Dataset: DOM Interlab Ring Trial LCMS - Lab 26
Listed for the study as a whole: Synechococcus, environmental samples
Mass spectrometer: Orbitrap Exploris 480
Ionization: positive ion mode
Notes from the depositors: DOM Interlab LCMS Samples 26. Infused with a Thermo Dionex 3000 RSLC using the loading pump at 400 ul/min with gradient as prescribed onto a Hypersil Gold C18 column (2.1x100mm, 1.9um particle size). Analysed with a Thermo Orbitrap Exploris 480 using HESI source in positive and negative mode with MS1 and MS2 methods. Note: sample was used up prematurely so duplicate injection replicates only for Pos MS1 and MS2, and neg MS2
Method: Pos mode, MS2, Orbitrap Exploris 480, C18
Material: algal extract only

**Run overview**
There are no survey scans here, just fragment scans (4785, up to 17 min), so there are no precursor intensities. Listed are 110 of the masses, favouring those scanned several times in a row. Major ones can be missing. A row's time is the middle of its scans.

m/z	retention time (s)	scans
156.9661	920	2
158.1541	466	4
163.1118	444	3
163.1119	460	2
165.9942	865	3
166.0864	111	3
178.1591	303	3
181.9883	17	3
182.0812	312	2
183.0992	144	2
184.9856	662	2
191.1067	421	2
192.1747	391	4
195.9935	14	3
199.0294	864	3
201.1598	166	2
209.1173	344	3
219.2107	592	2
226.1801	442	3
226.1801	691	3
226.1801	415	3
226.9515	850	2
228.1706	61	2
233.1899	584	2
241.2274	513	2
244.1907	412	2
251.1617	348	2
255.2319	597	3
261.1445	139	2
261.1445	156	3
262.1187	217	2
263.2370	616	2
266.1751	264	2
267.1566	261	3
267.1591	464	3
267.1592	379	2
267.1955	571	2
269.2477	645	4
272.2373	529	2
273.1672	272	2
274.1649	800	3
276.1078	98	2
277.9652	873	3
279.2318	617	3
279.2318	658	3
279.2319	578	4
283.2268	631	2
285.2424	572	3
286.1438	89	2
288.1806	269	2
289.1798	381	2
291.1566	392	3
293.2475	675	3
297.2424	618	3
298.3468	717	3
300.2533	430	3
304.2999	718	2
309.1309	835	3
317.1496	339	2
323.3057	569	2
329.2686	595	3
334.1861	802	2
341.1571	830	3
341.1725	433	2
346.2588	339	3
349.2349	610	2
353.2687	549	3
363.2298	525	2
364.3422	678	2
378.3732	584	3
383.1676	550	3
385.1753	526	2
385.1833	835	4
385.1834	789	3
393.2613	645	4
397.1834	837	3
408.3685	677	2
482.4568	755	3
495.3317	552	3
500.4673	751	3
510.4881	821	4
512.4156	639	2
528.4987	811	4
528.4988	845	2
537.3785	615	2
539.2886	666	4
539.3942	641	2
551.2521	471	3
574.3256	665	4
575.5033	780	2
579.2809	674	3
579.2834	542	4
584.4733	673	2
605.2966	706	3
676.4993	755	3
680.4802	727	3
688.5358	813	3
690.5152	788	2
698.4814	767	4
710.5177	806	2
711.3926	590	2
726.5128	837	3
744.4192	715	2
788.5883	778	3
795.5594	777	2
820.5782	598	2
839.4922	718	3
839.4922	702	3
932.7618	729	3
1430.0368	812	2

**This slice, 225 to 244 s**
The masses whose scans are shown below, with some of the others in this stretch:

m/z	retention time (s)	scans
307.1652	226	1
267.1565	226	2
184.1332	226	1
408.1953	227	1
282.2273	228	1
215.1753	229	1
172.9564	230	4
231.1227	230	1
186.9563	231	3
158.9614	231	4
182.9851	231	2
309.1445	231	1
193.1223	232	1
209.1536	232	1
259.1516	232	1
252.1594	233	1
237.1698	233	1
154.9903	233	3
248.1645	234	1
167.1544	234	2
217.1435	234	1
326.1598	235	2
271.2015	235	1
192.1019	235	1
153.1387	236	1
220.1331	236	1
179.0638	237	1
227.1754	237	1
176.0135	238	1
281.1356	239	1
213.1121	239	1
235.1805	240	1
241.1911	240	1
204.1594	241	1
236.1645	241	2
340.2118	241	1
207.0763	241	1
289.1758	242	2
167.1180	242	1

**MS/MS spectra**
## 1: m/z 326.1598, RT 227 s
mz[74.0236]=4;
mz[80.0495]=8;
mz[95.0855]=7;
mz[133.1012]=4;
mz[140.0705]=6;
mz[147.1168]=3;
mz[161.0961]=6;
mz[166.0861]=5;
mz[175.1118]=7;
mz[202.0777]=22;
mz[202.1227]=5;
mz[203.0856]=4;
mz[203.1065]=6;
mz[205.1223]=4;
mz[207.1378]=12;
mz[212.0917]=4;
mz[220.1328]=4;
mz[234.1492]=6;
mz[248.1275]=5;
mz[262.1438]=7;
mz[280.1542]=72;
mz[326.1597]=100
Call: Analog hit: 3-Pyrrolidineacetic acid, 2-carboxy-4-[(1Z,3E,5R)-5-carboxy-1-methyl-1,3-hexadien-1-yl]-, (2S,3S,4S)- | CC(=CC=CC(C)C(=O)O)C1CNC(C(=O)O)C1CC(=O)O | [M+H]+ | delta +14.0157 | +CH2. Formula C16H23NO6, [M+H]+. Suggests one more CH2 (methylated form or homolog). Treat the relationship as a lead only.
Peak formulas, by exact mass: 80.0495 C5H6N+ | 95.0855 C7H11+ | 133.1012 C10H13+ | 140.0705 C7H10NO2+ | 147.1168 C11H15+ | 161.0961 C11H13O+ | 166.0861 C9H12NO2+ | 175.1118 C12H15O+ | 202.1227 C13H16NO+ | 203.1065 C13H15O2+ | 205.1223 C13H17O2+ | 207.1378 C13H19O2+ | 212.0917 C10H14NO4+ | 220.1328 C13H18NO2+ | 234.1492 C14H20NO2+ loss of C2H4O4 | 248.1275 C14H18NO3+ loss of C2H6O3 | 262.1438 C15H20NO3+ loss of CH2O2 + H2O | 280.1542 C15H22NO4+ loss of CH2O2 | 326.1597 precursor

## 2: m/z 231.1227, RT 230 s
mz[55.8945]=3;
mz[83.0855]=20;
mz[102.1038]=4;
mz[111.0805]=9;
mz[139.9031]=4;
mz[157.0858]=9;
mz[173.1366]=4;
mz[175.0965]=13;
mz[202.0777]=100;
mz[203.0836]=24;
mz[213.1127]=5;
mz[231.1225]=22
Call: Composition C11H19O5+; not identified further. Another ion of the same compound would help confirm this. Much of the strong signal is not assigned to this ion.

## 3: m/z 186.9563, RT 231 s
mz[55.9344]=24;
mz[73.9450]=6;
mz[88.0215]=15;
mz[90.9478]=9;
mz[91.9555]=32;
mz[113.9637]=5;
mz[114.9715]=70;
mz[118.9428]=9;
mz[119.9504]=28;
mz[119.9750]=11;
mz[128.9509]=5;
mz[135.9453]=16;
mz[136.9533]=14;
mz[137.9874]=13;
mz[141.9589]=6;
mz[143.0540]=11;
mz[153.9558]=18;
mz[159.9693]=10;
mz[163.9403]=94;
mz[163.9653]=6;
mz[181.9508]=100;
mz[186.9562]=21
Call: Reads as inorganic or metal-containing ion.

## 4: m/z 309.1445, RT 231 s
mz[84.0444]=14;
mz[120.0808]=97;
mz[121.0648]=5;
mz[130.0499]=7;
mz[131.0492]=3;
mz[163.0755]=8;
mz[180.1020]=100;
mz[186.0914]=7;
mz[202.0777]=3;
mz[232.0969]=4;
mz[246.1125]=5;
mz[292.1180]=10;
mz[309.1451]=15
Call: C15H21N2O5+; most likely C15H20N2O5 as [M+H]+. No structure assigned. Likely class: Carboxylic acids and derivatives.
Structure candidates for C15H20N2O5 [M+H]+, most likely first: COC(=O)C(Cc1ccccc1)NC(=O)CCC(N)C(=O)O (in silico): 0.23 | not listed: 0.77
Peak formulas, by exact mass: 84.0444 C4H6NO+ | 120.0808 C8H10N+ | 121.0648 C8H9O+ | 130.0499 C5H8NO3+ | 163.0755 C10H11O2+ | 180.1020 C10H14NO2+ | 186.0914 C12H12NO+ | 246.1125 C14H16NO3+ loss of CH5NO2 | 292.1180 C15H18NO5+ loss of NH3 | 309.1451 precursor

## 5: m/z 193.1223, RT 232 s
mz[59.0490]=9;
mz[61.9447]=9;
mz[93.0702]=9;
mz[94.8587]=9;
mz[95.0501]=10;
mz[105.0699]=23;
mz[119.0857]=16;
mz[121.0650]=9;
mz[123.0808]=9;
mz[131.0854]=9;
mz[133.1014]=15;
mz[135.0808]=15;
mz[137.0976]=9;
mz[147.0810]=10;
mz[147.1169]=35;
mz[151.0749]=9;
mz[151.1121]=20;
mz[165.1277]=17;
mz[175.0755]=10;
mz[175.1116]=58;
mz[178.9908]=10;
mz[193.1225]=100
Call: Composition C12H17O2+; not identified further.
Peak formulas, by exact mass: 59.0490 C3H7O+ | 93.0702 C7H9+ | 95.0501 C6H7O+ loss of C6H10O | 105.0699 C8H9+ loss of C4H8O2 | 119.0857 C9H11+ loss of C3H6O2 | 121.0650 C8H9O+ loss of C4H8O | 123.0808 C8H11O+ loss of C4H6O | 131.0854 C10H11+ loss of C2H6O2 | 133.1014 C10H13+ loss of C2H4O2 | 135.0808 C9H11O+ loss of C3H6O | 147.0810 C10H11O+ loss of C2H6O | 147.1169 C11H15+ loss of CH2O2 | 151.0749 C9H11O2+ loss of C3H6 | 151.1121 C10H15O+ loss of C2H2O | 165.1277 C11H17O+ loss of CO | 175.1116 C12H15O+ loss of H2O | 193.1225 precursor

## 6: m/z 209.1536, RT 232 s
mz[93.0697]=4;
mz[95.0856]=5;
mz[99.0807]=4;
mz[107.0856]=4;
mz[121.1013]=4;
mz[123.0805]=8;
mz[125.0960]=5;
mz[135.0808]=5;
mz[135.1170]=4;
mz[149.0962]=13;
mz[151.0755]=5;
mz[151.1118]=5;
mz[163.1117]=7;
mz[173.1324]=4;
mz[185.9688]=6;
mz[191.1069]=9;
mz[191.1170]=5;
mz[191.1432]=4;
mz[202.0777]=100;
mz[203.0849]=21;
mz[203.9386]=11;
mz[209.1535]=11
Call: Best ion formula, uncertain: C13H21O2+. The call may need more than this one scan.

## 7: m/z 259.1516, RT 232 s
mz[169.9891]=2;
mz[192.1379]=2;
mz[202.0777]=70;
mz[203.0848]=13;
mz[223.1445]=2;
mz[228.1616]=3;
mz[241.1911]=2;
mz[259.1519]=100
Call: Composition C11H24NaO5+; not identified further. Another ion of the same compound would help confirm this.

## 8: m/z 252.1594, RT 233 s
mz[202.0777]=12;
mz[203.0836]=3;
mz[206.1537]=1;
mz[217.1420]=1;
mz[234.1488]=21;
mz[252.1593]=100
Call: C14H22NO3+; most likely C14H21NO3 as [M+H]+. No structure assigned.
Structure candidates for C14H21NO3 [M+H]+, most likely first: (2,3-dimethoxyphenyl)-piperidin-4-ylmethanol, COc1cccc(C(O)C2CCNCC2)c1OC: 0.15 | not listed: 0.85
Peak formulas, by exact mass: 234.1488 C14H20NO2+ loss of H2O | 252.1593 precursor

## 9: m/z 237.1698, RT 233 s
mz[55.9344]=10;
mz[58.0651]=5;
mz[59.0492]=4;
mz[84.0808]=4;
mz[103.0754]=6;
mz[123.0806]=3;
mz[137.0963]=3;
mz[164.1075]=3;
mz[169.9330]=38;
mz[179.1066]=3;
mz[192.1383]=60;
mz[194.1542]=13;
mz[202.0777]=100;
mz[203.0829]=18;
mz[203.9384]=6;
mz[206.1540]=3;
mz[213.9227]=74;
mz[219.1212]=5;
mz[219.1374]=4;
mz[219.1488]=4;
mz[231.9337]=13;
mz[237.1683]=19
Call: Composition C11H25O5+; not identified further. This scan alone may not settle the call. Much of the strong signal is not assigned to this ion.

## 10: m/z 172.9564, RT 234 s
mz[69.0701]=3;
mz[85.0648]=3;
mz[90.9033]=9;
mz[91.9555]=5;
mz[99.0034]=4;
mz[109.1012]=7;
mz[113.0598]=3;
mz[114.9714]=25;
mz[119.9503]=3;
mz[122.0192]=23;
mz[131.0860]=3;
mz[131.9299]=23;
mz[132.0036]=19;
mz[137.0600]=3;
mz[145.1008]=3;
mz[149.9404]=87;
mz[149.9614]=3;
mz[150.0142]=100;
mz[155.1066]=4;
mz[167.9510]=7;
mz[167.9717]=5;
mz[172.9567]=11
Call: Reads as inorganic or metal-containing ion.

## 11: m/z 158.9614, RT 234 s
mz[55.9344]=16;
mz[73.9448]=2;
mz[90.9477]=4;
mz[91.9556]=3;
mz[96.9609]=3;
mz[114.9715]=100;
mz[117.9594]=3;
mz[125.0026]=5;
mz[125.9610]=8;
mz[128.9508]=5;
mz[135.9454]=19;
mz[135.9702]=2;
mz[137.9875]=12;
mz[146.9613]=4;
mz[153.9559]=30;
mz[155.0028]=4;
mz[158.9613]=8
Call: Reads as salt cluster ion.

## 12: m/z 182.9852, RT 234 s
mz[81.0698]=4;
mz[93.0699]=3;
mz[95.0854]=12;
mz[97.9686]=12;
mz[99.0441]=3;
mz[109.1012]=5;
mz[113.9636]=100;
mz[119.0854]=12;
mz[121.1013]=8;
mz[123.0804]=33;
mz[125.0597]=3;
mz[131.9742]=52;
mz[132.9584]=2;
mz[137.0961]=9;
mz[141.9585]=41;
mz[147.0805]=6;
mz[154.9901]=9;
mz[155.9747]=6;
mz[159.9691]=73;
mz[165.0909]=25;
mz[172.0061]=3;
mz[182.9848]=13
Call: Reads as inorganic or metal-containing ion. This scan alone may not settle the call.

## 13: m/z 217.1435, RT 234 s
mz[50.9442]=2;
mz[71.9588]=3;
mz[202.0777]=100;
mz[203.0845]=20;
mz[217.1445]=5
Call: Best ion formula, uncertain: C11H21O4+. Much of the strong signal is not assigned to this ion.

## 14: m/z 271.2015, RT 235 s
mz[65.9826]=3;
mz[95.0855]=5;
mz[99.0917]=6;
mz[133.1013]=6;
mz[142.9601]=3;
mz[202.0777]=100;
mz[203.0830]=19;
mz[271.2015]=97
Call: Fragments with one fitting formula: 133.1013 C10H13+, 99.0917 C5H11N2+.

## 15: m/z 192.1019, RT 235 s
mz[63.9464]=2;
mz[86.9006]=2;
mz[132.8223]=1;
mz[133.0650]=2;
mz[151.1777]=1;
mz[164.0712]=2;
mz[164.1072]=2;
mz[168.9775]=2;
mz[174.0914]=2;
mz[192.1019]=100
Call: Composition C11H14NO2+; not identified further.
Peak formulas, by exact mass: 133.0650 C9H9O+ loss of C2H5NO | 164.0712 C9H10NO2+ loss of C2H4 | 164.1072 C10H14NO+ loss of CO | 174.0914 C11H12NO+ loss of H2O | 192.1019 precursor

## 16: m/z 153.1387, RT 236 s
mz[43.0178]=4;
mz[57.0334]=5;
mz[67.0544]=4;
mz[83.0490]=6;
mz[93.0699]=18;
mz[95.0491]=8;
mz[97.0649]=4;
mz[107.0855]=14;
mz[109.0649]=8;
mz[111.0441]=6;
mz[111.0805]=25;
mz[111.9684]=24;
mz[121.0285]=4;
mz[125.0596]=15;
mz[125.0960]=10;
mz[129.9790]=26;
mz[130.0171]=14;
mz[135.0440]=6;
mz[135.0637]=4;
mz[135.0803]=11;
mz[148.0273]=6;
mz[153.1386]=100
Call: Composition C9H17N2+; not identified further. Another ion of the same compound would help confirm this.

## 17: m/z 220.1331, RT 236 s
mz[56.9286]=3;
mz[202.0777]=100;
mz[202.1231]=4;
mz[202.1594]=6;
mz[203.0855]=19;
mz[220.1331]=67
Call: Best ion formula, uncertain: C13H18NO2+. Another ion of the same compound would help confirm this. Much of the strong signal is not assigned to this ion.

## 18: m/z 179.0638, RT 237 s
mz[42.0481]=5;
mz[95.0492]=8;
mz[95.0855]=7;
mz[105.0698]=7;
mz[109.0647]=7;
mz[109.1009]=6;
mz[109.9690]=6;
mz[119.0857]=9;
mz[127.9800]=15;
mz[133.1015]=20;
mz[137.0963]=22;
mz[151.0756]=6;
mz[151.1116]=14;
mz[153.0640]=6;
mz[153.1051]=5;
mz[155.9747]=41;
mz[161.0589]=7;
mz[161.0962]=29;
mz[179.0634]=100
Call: Fragments with one fitting formula: 119.0857 C9H11+, 105.0698 C8H9+.

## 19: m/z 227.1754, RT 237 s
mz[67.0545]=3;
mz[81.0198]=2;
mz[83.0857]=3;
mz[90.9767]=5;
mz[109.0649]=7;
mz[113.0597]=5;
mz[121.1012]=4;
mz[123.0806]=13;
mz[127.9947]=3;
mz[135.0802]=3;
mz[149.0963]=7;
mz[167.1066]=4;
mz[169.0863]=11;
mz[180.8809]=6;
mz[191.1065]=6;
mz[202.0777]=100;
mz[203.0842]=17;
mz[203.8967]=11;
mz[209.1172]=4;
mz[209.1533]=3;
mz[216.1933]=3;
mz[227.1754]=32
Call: Best ion formula, uncertain: C12H23N2O2+. Another ion of the same compound would help confirm this. Much of the strong signal is not assigned to this ion.

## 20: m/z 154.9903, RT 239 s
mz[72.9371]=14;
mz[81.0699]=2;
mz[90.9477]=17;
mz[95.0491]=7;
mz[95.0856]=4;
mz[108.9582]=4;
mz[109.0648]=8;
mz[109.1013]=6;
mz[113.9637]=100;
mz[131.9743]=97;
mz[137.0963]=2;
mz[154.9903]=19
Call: Reads as inorganic or metal-containing ion.

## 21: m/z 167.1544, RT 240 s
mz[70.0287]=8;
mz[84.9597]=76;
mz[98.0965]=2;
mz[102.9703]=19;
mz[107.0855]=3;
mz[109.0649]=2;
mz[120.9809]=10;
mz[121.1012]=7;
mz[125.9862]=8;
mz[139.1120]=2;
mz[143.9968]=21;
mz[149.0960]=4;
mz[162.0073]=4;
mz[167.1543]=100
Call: Reads as inorganic or metal-containing ion. This scan alone may not settle the call.

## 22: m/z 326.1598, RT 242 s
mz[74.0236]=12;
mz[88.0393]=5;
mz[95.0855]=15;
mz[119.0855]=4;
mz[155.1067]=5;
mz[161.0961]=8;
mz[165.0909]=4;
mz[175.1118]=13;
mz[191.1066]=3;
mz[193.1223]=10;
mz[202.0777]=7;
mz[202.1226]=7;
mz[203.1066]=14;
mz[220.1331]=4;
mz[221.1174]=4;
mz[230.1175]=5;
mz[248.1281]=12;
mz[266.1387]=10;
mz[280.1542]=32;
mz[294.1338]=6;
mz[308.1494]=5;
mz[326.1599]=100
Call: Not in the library, but it fragments like 3-Pyrrolidineacetic acid, 2-carboxy-4-[(1Z,3E,5R)-5-carboxy-1-methyl-1,3-hexadien-1-yl]-, (2S,3S,4S)- (CC(=CC=CC(C)C(=O)O)C1CNC(C(=O)O)C1CC(=O)O) offset by +14.0157 = +CH2. Formula C16H23NO6, [M+H]+. Likely change: one more CH2 (methylated form or homolog). Treat the relationship as a lead only.
Peak formulas, by exact mass: 88.0393 C3H6NO2+ | 95.0855 C7H11+ | 119.0855 C9H11+ | 155.1067 C9H15O2+ | 161.0961 C11H13O+ | 165.0909 C10H13O2+ | 175.1118 C12H15O+ | 191.1066 C12H15O2+ | 193.1223 C12H17O2+ | 202.1226 C13H16NO+ | 203.1066 C13H15O2+ | 220.1331 C13H18NO2+ | 221.1174 C13H17O3+ | 230.1175 C14H16NO2+ | 248.1281 C14H18NO3+ loss of C2H6O3 | 266.1387 C14H20NO4+ loss of C2H4O2 | 280.1542 C15H22NO4+ loss of CH2O2 | 294.1338 C15H20NO5+ loss of CH4O | 308.1494 C16H22NO5+ loss of H2O | 326.1599 precursor

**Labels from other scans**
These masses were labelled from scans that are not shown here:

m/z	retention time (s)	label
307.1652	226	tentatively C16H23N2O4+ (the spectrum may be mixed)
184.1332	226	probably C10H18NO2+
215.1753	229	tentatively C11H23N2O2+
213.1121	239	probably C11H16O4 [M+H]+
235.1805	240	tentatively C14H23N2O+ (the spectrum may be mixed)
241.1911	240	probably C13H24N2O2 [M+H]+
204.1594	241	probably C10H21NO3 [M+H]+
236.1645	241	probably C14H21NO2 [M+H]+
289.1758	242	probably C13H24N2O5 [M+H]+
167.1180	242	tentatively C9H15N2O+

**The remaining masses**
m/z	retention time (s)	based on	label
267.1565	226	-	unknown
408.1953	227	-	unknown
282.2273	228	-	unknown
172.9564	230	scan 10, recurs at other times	probably an inorganic or metal-containing ion (perhaps background, or a peak's tail)
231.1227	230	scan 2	probably C11H19O5+ (the spectrum may be mixed)
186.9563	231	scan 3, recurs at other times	probably an inorganic or metal-containing ion (perhaps background, or a peak's tail)
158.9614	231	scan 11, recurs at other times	probably a salt cluster ion (perhaps background, or a peak's tail)
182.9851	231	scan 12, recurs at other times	probably an inorganic or metal-containing ion (perhaps background, or a peak's tail)
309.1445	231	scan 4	probably C15H20N2O5 [M+H]+
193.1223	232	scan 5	C12H17O2+
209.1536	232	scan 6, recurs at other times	tentatively C13H21O2+ (perhaps background, or a peak's tail)
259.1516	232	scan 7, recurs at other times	probably C11H24NaO5+ (perhaps background, or a peak's tail)
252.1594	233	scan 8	probably C14H21NO3 [M+H]+
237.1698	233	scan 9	probably C11H25O5+ (the spectrum may be mixed)
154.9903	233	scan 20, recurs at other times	probably an inorganic or metal-containing ion (perhaps background, or a peak's tail)
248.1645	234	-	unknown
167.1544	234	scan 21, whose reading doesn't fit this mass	unknown
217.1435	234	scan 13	tentatively C11H21O4+ (the spectrum may be mixed)
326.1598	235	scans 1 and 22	probably C16H23NO6 [M+H]+
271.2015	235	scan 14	unknown
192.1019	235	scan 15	C11H14NO2+
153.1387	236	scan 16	probably C9H17N2+
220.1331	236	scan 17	tentatively C13H18NO2+ (the spectrum may be mixed)
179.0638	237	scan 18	unknown
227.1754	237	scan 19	tentatively C12H23N2O2+ (the spectrum may be mixed)
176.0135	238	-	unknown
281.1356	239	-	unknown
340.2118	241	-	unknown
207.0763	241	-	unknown